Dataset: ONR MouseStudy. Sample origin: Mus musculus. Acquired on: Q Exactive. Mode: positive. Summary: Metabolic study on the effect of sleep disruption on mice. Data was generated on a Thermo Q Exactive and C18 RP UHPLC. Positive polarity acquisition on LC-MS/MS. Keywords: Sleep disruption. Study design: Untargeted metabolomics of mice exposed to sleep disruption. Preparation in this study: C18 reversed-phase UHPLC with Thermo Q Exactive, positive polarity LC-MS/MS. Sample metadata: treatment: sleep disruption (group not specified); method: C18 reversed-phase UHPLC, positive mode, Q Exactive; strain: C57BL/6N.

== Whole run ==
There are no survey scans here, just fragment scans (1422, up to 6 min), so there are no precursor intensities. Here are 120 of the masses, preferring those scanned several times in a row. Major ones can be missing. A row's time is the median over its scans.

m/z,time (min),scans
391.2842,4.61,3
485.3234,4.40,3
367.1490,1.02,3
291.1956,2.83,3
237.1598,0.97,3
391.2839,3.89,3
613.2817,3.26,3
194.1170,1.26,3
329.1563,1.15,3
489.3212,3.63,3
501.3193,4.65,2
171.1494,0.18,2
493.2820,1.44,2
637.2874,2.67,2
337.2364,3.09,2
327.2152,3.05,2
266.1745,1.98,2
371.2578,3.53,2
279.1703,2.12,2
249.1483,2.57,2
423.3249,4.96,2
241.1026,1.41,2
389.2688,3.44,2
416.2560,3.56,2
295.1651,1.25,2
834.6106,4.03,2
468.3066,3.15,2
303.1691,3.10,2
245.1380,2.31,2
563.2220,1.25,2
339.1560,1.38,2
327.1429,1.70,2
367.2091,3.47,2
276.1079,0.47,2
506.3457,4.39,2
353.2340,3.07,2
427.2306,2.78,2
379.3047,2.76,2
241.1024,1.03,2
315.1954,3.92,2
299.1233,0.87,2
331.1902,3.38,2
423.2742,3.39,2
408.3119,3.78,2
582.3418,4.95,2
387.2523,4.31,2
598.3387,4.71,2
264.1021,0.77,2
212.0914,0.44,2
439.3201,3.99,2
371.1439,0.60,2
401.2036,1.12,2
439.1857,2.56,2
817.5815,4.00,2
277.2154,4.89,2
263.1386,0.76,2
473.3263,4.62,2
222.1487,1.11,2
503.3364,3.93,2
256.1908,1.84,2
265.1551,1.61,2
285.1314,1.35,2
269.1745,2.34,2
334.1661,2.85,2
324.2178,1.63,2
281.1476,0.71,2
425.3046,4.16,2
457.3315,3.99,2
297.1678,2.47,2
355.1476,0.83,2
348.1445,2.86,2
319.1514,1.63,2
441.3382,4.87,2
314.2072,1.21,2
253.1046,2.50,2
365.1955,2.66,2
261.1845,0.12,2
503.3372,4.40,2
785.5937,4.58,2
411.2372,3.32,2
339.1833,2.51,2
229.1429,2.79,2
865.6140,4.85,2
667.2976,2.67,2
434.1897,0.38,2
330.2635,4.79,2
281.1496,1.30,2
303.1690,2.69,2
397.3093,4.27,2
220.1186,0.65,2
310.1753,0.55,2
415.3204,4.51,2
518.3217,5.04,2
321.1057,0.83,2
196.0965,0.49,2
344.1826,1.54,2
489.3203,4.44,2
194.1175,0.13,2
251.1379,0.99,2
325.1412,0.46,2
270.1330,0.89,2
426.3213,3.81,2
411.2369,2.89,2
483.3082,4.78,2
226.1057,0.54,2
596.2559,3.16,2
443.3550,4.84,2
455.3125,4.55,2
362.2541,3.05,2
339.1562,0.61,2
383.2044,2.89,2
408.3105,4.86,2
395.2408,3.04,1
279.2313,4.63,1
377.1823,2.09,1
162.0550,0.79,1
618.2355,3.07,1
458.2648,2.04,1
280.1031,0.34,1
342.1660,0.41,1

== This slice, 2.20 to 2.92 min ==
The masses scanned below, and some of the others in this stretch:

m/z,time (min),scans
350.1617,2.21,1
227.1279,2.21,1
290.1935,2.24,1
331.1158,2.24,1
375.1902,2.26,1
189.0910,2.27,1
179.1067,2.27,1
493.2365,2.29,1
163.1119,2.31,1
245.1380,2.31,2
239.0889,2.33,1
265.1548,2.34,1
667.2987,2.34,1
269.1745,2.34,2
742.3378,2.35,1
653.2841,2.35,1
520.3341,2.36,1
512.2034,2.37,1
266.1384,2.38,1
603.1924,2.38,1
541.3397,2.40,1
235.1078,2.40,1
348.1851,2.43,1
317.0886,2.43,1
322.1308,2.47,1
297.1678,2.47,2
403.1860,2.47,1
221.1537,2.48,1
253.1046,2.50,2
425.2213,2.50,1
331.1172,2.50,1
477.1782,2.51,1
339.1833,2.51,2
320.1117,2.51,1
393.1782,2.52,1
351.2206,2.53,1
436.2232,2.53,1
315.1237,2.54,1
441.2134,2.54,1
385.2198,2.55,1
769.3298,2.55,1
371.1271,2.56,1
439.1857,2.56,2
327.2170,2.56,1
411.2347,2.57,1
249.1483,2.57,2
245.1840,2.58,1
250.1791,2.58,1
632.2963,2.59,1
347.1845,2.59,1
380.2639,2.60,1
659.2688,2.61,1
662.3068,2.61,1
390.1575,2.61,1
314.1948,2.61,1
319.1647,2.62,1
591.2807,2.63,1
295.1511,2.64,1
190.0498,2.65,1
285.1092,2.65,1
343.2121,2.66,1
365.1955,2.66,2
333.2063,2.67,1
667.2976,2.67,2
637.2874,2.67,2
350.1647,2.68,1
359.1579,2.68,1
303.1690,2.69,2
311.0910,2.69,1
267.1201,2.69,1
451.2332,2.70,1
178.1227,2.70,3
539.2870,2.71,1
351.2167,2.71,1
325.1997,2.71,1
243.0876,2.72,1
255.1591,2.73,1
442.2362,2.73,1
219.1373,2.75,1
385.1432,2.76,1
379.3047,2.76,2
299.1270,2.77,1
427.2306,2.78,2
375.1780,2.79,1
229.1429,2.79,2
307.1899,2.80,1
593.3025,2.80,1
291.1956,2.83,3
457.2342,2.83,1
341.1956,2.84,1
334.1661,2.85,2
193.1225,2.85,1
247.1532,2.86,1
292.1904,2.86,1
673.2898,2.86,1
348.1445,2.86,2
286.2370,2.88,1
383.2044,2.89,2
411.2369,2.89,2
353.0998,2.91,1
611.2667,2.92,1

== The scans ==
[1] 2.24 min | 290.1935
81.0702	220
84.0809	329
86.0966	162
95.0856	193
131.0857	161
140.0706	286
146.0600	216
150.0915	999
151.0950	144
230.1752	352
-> Small ions: 131.0857 C10H11+, 95.0856 C7H11+, 86.0966 C5H12N+, 84.0809 C5H10N+, 81.0702 C6H9+. Possible markers: 86.0966 (leucine or isoleucine immonium), 84.0809 (lysine or pipecolate immonium).

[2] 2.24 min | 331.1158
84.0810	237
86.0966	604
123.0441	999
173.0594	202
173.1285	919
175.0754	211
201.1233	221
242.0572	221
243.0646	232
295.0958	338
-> Mass differences fit 2 H2O to 295.0958. Small ions: 86.0966 C5H12N+, 84.0810 C5H10N+. Possible markers: 86.0966 (leucine or isoleucine immonium), 84.0810 (lysine or pipecolate immonium).

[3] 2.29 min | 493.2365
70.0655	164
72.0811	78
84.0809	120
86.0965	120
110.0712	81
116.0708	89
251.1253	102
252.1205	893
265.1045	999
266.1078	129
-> Small ions: 116.0708 C5H10NO2+, 86.0965 C5H12N+, 84.0809 C5H10N+, 72.0811 C4H10N+, 70.0655 C4H8N+. Possible markers: 70.0655 (proline immonium).

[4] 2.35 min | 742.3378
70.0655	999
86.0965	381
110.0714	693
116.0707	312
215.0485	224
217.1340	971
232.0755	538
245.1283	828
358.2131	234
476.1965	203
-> Small ions: 116.0707 C5H10NO2+, 86.0965 C5H12N+, 70.0655 C4H8N+. Possible markers: 86.0965 (leucine or isoleucine immonium), 70.0655 (proline immonium).

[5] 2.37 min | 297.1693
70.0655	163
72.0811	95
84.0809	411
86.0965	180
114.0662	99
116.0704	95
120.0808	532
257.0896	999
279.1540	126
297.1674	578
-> Small ions: 120.0808 C8H10N+, 116.0704 C5H10NO2+, 86.0965 C5H12N+, 84.0809 C5H10N+, 72.0811 C4H10N+, 70.0655 C4H8N+. Possible markers: 120.0808 (phenylalanine immonium), 86.0965 (leucine or isoleucine immonium), 84.0809 (lysine or pipecolate immonium).

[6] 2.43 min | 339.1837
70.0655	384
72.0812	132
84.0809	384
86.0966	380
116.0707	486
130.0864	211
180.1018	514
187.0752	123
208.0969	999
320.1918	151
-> Small ions: 116.0707 C5H10NO2+, 86.0966 C5H12N+, 84.0809 C5H10N+, 72.0812 C4H10N+, 70.0655 C4H8N+. Possible markers: 86.0966 (leucine or isoleucine immonium), 84.0809 (lysine or pipecolate immonium), 70.0655 (proline immonium).

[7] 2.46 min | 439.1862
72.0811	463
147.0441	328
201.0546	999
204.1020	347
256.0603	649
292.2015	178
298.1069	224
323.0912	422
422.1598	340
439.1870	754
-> Ion C24H27N2O6+, likely [M+H]+ of C24H26N2O6; structure open.
Peak formulas, by exact mass: 72.0811: C4H10N+ | 147.0441: C9H7O2+ | 201.0546: C12H9O3+ | 204.1020: C12H14NO2+ | 256.0603: C14H10NO4+ | 298.1069: C17H16NO4+ | 323.0912: C19H15O5+ | 422.1598: C24H24NO6+ loss of NH3 | 439.1870: C24H27N2O6+ precursor

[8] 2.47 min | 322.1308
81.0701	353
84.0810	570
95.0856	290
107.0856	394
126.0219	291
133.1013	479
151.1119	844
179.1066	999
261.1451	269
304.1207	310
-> Tentative composition C13H24NO6S+. A better scan would help confirm this.
Peak formulas, by exact mass: 81.0701: C6H9+ | 84.0810: C5H10N+ | 95.0856: C7H11+ | 107.0856: C8H11+ | 126.0219: C2H8NO3S+ | 151.1119: C10H15O+ | 179.1066: C11H15O2+ | 304.1207: C13H22NO5S+ loss of H2O

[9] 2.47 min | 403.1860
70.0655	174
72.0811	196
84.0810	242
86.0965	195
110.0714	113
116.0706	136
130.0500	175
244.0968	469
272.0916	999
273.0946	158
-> Tentative composition C21H27N2O6+.
Peak formulas, by exact mass: 70.0655: C4H8N+ | 72.0811: C4H10N+ | 84.0810: C5H10N+ | 86.0965: C5H12N+ | 116.0706: C5H10NO2+ | 130.0500: C5H8NO3+ | 244.0968: C14H14NO3+ | 272.0916: C15H14NO4+

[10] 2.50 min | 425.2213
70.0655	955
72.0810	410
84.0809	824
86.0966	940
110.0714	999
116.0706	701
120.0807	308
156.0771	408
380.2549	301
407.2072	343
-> Small ions: 120.0807 C8H10N+, 116.0706 C5H10NO2+, 86.0966 C5H12N+, 84.0809 C5H10N+, 72.0810 C4H10N+, 70.0655 C4H8N+. Possible markers: 120.0807 (phenylalanine immonium), 86.0966 (leucine or isoleucine immonium), 84.0809 (lysine or pipecolate immonium). Candidate ion formulas, none certain: C20H33N4O4S+, score 0.33; C16H33N4O9+, score 0.09.

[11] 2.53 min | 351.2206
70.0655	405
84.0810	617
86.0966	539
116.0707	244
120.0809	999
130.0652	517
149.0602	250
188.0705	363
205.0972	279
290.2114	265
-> Small ions: 130.0652 C9H8N+, 120.0809 C8H10N+, 116.0707 C5H10NO2+, 86.0966 C5H12N+, 84.0810 C5H10N+, 70.0655 C4H8N+. Possible markers: 130.0652 (indole methylene), 120.0809 (phenylalanine immonium), 86.0966 (leucine or isoleucine immonium).

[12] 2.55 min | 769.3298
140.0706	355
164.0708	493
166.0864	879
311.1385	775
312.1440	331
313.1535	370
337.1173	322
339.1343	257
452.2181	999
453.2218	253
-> Not annotated.

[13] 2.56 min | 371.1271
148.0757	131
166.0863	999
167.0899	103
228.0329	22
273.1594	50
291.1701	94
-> Candidate ion formulas, none certain: C16H23N2O6S+, score 0.46.

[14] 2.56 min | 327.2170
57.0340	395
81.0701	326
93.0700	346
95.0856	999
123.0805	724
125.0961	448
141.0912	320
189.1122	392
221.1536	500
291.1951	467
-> Mass differences fit 2 H2O to 291.1951. Small ions: 141.0912 C8H13O2+, 95.0856 C7H11+, 93.0700 C7H9+, 81.0701 C6H9+, 57.0340 C3H5O+.

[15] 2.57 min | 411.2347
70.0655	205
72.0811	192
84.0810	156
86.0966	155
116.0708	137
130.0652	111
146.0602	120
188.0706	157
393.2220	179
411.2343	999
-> Small ions: 130.0652 C9H8N+, 116.0708 C5H10NO2+, 86.0966 C5H12N+, 84.0810 C5H10N+, 72.0811 C4H10N+, 70.0655 C4H8N+. Possible markers: 130.0652 (indole methylene), 86.0966 (leucine or isoleucine immonium), 84.0810 (lysine or pipecolate immonium). Candidate ion formulas, none certain: C17H35N2O9+, score 0.49.

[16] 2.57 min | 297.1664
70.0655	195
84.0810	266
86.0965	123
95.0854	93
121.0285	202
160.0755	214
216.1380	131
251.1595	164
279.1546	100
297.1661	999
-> Reads as inorganic or metal-containing ion. A better scan would help confirm this.

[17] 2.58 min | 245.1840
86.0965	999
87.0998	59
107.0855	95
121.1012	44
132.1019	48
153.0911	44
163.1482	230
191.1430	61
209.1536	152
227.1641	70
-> [M+H]+ of C12H24N2O3; a weak lead is Leucylleucine, CC(C)CC(N)C(=O)NC(CC(C)C)C(=O)O or something close to it.
Peak formulas, by exact mass: 86.0965: C5H12N+ | 107.0855: C8H11+ | 132.1019: C6H14NO2+ | 153.0911: C9H13O2+
Possible structures for C12H24N2O3 [M+H]+ (probability): 0.07 Leucylleucine, CC(C)CC(N)C(=O)NC(CC(C)C)C(=O)O | 0.05 H-Leu-Ile-OH, CCC(C)C(NC(=O)C(N)CC(C)C)C(=O)O | 0.04 Isoleucylisoleucine, CCC(C)C(N)C(=O)NC(C(=O)O)C(C)CC | 0.84 something else

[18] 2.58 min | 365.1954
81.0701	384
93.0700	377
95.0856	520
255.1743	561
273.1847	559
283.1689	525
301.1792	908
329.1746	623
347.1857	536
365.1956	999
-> Mass differences fit H2O to 347.1857, 2 H2O to 329.1746, CH2O2 + H2O to 301.1792. Small ions: 95.0856 C7H11+, 93.0700 C7H9+, 81.0701 C6H9+.

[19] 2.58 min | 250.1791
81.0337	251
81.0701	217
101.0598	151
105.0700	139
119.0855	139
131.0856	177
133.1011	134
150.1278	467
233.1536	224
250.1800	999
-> Tentative composition C15H24NO2+.
Peak formulas, by exact mass: 81.0337: C5H5O+ | 81.0701: C6H9+ | 101.0598: C5H9O2+ | 105.0700: C8H9+ | 119.0855: C9H11+ | 131.0856: C10H11+ | 150.1278: C10H16N+ | 233.1536: C15H21O2+ loss of NH3 | 250.1800: C15H24NO2+ precursor

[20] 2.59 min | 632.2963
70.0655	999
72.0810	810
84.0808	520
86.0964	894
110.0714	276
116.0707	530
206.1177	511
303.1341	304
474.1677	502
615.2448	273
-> Small ions: 116.0707 C5H10NO2+, 86.0964 C5H12N+, 84.0808 C5H10N+, 72.0810 C4H10N+, 70.0655 C4H8N+. Possible markers: 86.0964 (leucine or isoleucine immonium), 84.0808 (lysine or pipecolate immonium), 70.0655 (proline immonium).

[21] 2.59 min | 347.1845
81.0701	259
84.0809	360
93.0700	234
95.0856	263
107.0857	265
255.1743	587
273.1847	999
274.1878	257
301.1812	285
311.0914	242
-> Mass differences fit C2H2O3 to 273.1847. Small ions: 107.0857 C8H11+, 95.0856 C7H11+, 93.0700 C7H9+, 84.0809 C5H10N+, 81.0701 C6H9+. Possible markers: 84.0809 (lysine or pipecolate immonium).

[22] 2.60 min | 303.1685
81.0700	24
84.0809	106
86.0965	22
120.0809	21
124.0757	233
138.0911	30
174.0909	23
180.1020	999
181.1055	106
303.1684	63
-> Tentative composition C17H23N2O3+.
Peak formulas, by exact mass: 84.0809: C5H10N+ | 124.0757: C7H10NO+ | 180.1020: C10H14NO2+ | 303.1684: C17H23N2O3+ precursor

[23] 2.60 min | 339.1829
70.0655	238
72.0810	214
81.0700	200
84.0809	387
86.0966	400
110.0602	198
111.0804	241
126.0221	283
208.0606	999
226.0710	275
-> Small ions: 110.0602 C6H8NO+, 86.0966 C5H12N+, 84.0809 C5H10N+, 81.0700 C6H9+, 72.0810 C4H10N+, 70.0655 C4H8N+. Possible markers: 86.0966 (leucine or isoleucine immonium), 84.0809 (lysine or pipecolate immonium), 70.0655 (proline immonium).

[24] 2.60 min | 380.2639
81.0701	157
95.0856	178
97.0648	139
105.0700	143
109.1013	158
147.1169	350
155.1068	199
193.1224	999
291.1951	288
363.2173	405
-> Ion C18H38NO7+, likely [M+NH4]+ of C18H34O7; structure open. A better scan would help confirm this.
Peak formulas, by exact mass: 81.0701: C6H9+ | 95.0856: C7H11+ | 97.0648: C6H9O+ | 105.0700: C8H9+ | 109.1013: C8H13+ | 147.1169: C11H15+ | 155.1068: C9H15O2+ | 193.1224: C12H17O2+ | 291.1951: C18H27O3+

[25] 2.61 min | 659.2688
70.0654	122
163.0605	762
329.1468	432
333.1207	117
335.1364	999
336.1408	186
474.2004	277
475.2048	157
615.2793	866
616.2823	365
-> Tentative composition C33H40N4NaO9+. Class: Tetrapyrroles and derivatives.
Peak formulas, by exact mass: 70.0654: C4H8N+ | 615.2793: C32H40N4NaO7+ loss of CO2

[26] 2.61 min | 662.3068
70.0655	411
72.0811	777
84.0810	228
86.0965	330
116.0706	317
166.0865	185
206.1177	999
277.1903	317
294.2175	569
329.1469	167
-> Small ions: 116.0706 C5H10NO2+, 86.0965 C5H12N+, 84.0810 C5H10N+, 72.0811 C4H10N+, 70.0655 C4H8N+. Possible markers: 86.0965 (leucine or isoleucine immonium), 84.0810 (lysine or pipecolate immonium), 70.0655 (proline immonium). Candidate ion formulas, none certain: C36H44N3O9+, score 0.17.

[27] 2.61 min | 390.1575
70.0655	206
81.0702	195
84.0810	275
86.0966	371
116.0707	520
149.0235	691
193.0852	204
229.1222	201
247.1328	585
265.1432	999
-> Small ions: 116.0707 C5H10NO2+, 86.0966 C5H12N+, 84.0810 C5H10N+, 81.0702 C6H9+, 70.0655 C4H8N+. Possible markers: 86.0966 (leucine or isoleucine immonium), 84.0810 (lysine or pipecolate immonium), 70.0655 (proline immonium). Candidate ion formulas, none certain: C19H25N3O4P+, score 0.39; C20H25ClN3O3+, score 0.28.

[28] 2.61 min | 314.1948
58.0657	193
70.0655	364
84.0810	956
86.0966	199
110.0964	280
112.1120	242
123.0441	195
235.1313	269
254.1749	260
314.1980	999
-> Mass differences fit C2H4O2 to 254.1749. Candidate ion formulas, none certain: C16H28NO5+, score 0.82. Top candidate: [M+H]+ of C16H27NO5. If C16H28NO5+: assigned ions: 254.1749 C14H24NO3+, 123.0441 C7H7O2+, 112.1120 C7H14N+, 110.0964 C7H12N+, 86.0966 C5H12N+, 84.0810 C5H10N+, 70.0655 C4H8N+, 58.0657 C3H8N+.

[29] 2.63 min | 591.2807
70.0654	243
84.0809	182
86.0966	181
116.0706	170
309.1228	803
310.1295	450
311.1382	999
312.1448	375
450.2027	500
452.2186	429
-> Small ions: 116.0706 C5H10NO2+, 86.0966 C5H12N+, 84.0809 C5H10N+, 70.0654 C4H8N+. Possible markers: 86.0966 (leucine or isoleucine immonium), 84.0809 (lysine or pipecolate immonium), 70.0654 (proline immonium).

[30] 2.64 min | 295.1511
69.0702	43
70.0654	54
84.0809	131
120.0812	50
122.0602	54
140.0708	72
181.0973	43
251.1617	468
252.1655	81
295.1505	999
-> Mass differences fit CO2 to 251.1617. Candidate ion formulas, none certain: C11H23N2O7+, score 0.55. Top candidate: [M+H]+ of C11H22N2O7. If C11H23N2O7+: assigned product ions: 251.1617 C10H23N2O5+, 181.0973 C9H13N2O2+, 140.0708 C7H10NO2+, 122.0602 C7H8NO+, 120.0812 C8H10N+, 84.0809 C5H10N+, 70.0654 C4H8N+, 69.0702 C5H9+.

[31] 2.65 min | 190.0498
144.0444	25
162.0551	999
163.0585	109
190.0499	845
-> Likely Kynurenic acid, O=C(O)c1cc(=O)c2ccccc2[nH]1 (C10H7NO3, [M+H]+).
Peak formulas, by exact mass: 162.0551: C9H8NO2+ loss of CO | 190.0499: C10H8NO3+ precursor
Possible structures for C10H7NO3 [M+H]+ (probability): 0.79 Kynurenic acid, O=C(O)c1cc(=O)c2ccccc2[nH]1 | 0.05 8-hydroxy-2-quinolinecarboxylic acid, O=C(O)c1ccc2cccc(O)c2n1 | 0.16 something else

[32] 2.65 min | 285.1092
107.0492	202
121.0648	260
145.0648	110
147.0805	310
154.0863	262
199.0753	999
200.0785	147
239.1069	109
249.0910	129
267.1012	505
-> Tentative composition C15H18NaO4+. Another ion of the same compound would help confirm this.
Peak formulas, by exact mass: 107.0492: C7H7O+ | 121.0648: C8H9O+ | 145.0648: C10H9O+ | 147.0805: C10H11O+ | 199.0753: C13H11O2+

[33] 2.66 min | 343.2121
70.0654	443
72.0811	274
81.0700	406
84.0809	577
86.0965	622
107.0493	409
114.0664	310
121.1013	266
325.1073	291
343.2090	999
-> Small ions: 86.0965 C5H12N+, 84.0809 C5H10N+, 81.0700 C6H9+, 72.0811 C4H10N+, 70.0654 C4H8N+. Possible markers: 86.0965 (leucine or isoleucine immonium), 84.0809 (lysine or pipecolate immonium), 70.0654 (proline immonium). Candidate ion formulas, none certain: C19H27N4O2+, score 0.24.

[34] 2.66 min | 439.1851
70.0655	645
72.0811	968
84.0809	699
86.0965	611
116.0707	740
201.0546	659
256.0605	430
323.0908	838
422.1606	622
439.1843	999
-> Ion C24H27N2O6+, likely [M+H]+ of C24H26N2O6; structure open. A better scan would help confirm this.
Peak formulas, by exact mass: 70.0655: C4H8N+ | 72.0811: C4H10N+ | 84.0809: C5H10N+ | 86.0965: C5H12N+ | 116.0707: C5H10NO2+ | 201.0546: C12H9O3+ | 256.0605: C14H10NO4+ | 323.0908: C19H15O5+ | 422.1606: C24H24NO6+ loss of NH3 | 439.1843: C24H27N2O6+ precursor

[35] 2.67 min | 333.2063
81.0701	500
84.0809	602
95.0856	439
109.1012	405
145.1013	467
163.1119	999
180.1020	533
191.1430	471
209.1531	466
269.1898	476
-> Mass differences fit CH2O2 + H2O to 269.1898. Small ions: 145.1013 C11H13+, 109.1012 C8H13+, 95.0856 C7H11+, 84.0809 C5H10N+, 81.0701 C6H9+. Possible markers: 84.0809 (lysine or pipecolate immonium).

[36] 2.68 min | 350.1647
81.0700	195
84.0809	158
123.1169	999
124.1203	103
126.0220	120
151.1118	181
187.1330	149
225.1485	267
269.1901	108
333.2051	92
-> Small ions: 123.1169 C9H15+, 84.0809 C5H10N+, 81.0700 C6H9+. Possible markers: 84.0809 (lysine or pipecolate immonium).

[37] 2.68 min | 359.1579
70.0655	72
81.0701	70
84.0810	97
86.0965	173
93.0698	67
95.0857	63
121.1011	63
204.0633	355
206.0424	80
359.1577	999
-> Ion C17H24N2NaO5+, likely [M+Na]+ of C17H24N2O5; structure open. A better scan would help confirm this.
Peak formulas, by exact mass: 70.0655: C4H8N+ | 81.0701: C6H9+ | 84.0810: C5H10N+ | 86.0965: C5H12N+ | 93.0698: C7H9+ | 95.0857: C7H11+ | 204.0633: C9H11NNaO3+ | 206.0424: C8H9NNaO4+ | 359.1577: C17H24N2NaO5+ precursor

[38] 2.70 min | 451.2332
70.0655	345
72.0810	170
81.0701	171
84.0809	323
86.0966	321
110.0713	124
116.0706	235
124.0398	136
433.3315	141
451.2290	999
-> Small ions: 124.0398 C6H6NO2+, 116.0706 C5H10NO2+, 86.0966 C5H12N+, 84.0809 C5H10N+, 81.0701 C6H9+, 72.0810 C4H10N+, 70.0655 C4H8N+. Possible markers: 86.0966 (leucine or isoleucine immonium), 84.0809 (lysine or pipecolate immonium), 70.0655 (proline immonium). Candidate ion formulas, none certain: C25H31N4O4+, score 0.22.

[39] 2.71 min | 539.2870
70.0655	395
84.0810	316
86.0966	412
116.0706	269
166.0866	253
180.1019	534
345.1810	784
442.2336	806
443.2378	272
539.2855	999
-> Small ions: 116.0706 C5H10NO2+, 86.0966 C5H12N+, 84.0810 C5H10N+, 70.0655 C4H8N+. Possible markers: 86.0966 (leucine or isoleucine immonium), 84.0810 (lysine or pipecolate immonium), 70.0655 (proline immonium).

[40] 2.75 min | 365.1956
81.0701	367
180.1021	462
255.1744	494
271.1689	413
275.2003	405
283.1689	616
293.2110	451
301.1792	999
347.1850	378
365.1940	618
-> Precursor ion composition C20H29O6+; no structure assigned.
Peak formulas, by exact mass: 81.0701: C6H9+ | 255.1744: C18H23O+ | 271.1689: C18H23O2+ loss of C2H6O4 | 275.2003: C18H27O2+ loss of C2H2O4 | 283.1689: C19H23O2+ | 293.2110: C18H29O3+ loss of C2O3 | 301.1792: C19H25O3+ loss of CH2O2 + H2O | 347.1850: C20H27O5+ loss of H2O | 365.1940: C20H29O6+ precursor

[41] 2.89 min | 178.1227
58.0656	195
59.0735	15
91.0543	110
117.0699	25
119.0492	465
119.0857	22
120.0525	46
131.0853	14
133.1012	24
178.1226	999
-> Composition C11H16NO+; not identified further.
Peak formulas, by exact mass: 58.0656: C3H8N+ | 91.0543: C7H7+ loss of C4H9NO | 117.0699: C9H9+ loss of C2H7NO | 119.0492: C8H7O+ loss of C3H9N | 119.0857: C9H11+ loss of C2H5NO | 178.1226: C11H16NO+ precursor
Possible structures for C11H16NO [M]+ (probability): 0.34 (3-formylphenyl)methyl-trimethylazanium, C[N+](C)(C)Cc1cccc(C=O)c1 | 0.27 (2-formylphenyl)methyl-trimethylazanium, C[N+](C)(C)Cc1ccccc1C=O | 0.16 trimethyl(phenacyl)azanium, C[N+](C)(C)CC(=O)c1ccccc1 | 0.04 (4-formylphenyl)methyl-trimethylazanium, C[N+](C)(C)Cc1ccc(C=O)cc1 | 0.19 something else

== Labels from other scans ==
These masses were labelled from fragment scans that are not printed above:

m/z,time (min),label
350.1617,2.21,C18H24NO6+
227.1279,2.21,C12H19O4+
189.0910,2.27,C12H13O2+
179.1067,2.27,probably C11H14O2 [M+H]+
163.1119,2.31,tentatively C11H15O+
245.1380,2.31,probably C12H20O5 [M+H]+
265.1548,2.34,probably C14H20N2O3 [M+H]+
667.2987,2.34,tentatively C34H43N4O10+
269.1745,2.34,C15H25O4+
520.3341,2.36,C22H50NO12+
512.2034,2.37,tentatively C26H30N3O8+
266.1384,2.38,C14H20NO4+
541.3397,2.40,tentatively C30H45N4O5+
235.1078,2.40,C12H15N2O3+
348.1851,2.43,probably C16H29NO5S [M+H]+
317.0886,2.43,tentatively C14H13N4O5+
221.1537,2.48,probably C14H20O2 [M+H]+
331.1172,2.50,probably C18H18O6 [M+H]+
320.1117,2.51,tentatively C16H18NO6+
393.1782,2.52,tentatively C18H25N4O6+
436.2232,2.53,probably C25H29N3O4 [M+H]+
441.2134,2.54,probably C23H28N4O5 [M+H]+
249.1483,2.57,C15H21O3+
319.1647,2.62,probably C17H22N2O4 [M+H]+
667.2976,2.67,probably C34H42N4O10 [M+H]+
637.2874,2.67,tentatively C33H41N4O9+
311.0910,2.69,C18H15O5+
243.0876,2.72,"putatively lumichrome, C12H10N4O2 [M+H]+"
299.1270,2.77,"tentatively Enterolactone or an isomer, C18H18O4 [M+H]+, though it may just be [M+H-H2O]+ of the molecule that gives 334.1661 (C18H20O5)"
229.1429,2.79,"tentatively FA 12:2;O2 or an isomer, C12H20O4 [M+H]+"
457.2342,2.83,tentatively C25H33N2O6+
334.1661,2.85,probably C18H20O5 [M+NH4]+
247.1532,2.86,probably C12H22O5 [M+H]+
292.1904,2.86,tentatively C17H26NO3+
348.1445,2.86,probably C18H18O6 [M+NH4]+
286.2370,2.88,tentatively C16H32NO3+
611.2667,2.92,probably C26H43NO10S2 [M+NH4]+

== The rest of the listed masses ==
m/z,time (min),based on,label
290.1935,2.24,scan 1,unknown
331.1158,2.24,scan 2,unknown
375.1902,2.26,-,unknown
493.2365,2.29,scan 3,unknown
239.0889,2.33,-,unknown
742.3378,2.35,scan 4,unknown
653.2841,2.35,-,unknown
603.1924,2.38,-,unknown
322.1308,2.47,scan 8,tentatively C13H24NO6S+
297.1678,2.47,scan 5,unknown
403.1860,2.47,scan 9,tentatively C21H27N2O6+
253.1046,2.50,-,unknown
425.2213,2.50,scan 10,unknown
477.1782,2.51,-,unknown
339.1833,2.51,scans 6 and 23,unknown
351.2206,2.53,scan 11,unknown
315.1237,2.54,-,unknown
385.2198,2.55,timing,probably [M+Na]+ of the molecule that gives 380.2639 (C18H34O7)
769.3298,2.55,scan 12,unknown
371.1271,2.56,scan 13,unknown
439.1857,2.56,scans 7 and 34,probably C24H26N2O6 [M+H]+
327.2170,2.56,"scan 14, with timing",probably [M+H-2H2O]+ of the molecule that gives 380.2639 (C18H34O7)
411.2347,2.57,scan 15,unknown
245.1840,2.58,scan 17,"tentatively Leucylleucine or an isomer, C12H24N2O3 [M+H]+"
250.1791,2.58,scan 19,tentatively C15H24NO2+
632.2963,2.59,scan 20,unknown
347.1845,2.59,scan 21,unknown
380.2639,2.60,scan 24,probably C18H34O7 [M+NH4]+
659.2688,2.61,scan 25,tentatively C33H40N4NaO9+
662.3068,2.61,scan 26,unknown
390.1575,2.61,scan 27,unknown
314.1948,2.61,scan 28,unknown
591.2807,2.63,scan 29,unknown
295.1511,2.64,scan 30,unknown
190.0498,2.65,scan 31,"likely Kynurenic acid, C10H7NO3 [M+H]+"
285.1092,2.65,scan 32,tentatively C15H18NaO4+
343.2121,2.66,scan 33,unknown
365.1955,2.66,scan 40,C20H29O6+
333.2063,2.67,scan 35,unknown
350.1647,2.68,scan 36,unknown
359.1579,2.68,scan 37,probably C17H24N2O5 [M+Na]+
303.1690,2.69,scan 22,tentatively C17H23N2O3+
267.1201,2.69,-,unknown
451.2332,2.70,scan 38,unknown
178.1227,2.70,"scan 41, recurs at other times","C11H16NO+ (perhaps background, or a peak's tail)"
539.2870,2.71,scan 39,unknown
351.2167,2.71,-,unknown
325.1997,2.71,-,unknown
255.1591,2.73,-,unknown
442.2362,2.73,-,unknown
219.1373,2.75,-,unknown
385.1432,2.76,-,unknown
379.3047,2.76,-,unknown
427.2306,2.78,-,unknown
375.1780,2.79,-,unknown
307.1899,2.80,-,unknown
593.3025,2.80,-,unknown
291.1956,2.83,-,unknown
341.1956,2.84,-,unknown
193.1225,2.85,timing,probably [M+H-2H2O]+ of the molecule that gives 229.1429 (tentatively FA 12:2;O2 or an isomer)
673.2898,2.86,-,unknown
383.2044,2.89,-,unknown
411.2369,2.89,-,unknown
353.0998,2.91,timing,probably [M+Na]+ of the molecule that gives 348.1445 (C18H18O6)

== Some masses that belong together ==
- At 2.60 min, 3 masses probably come from one molecule, C18H34O7: 380.2639 [M+NH4]+, 385.2198 [M+Na]+ and 327.2170 [M+H-2H2O]+.
- At 2.79 min, 2 masses probably come from one molecule, tentatively FA 12:2;O2 or an isomer (C12H20O4): 229.1429 [M+H]+ and 193.1225 [M+H-2H2O]+.
- At 2.86 min, 2 masses probably come from one molecule, C18H18O6: 348.1445 [M+NH4]+ and 353.0998 [M+Na]+.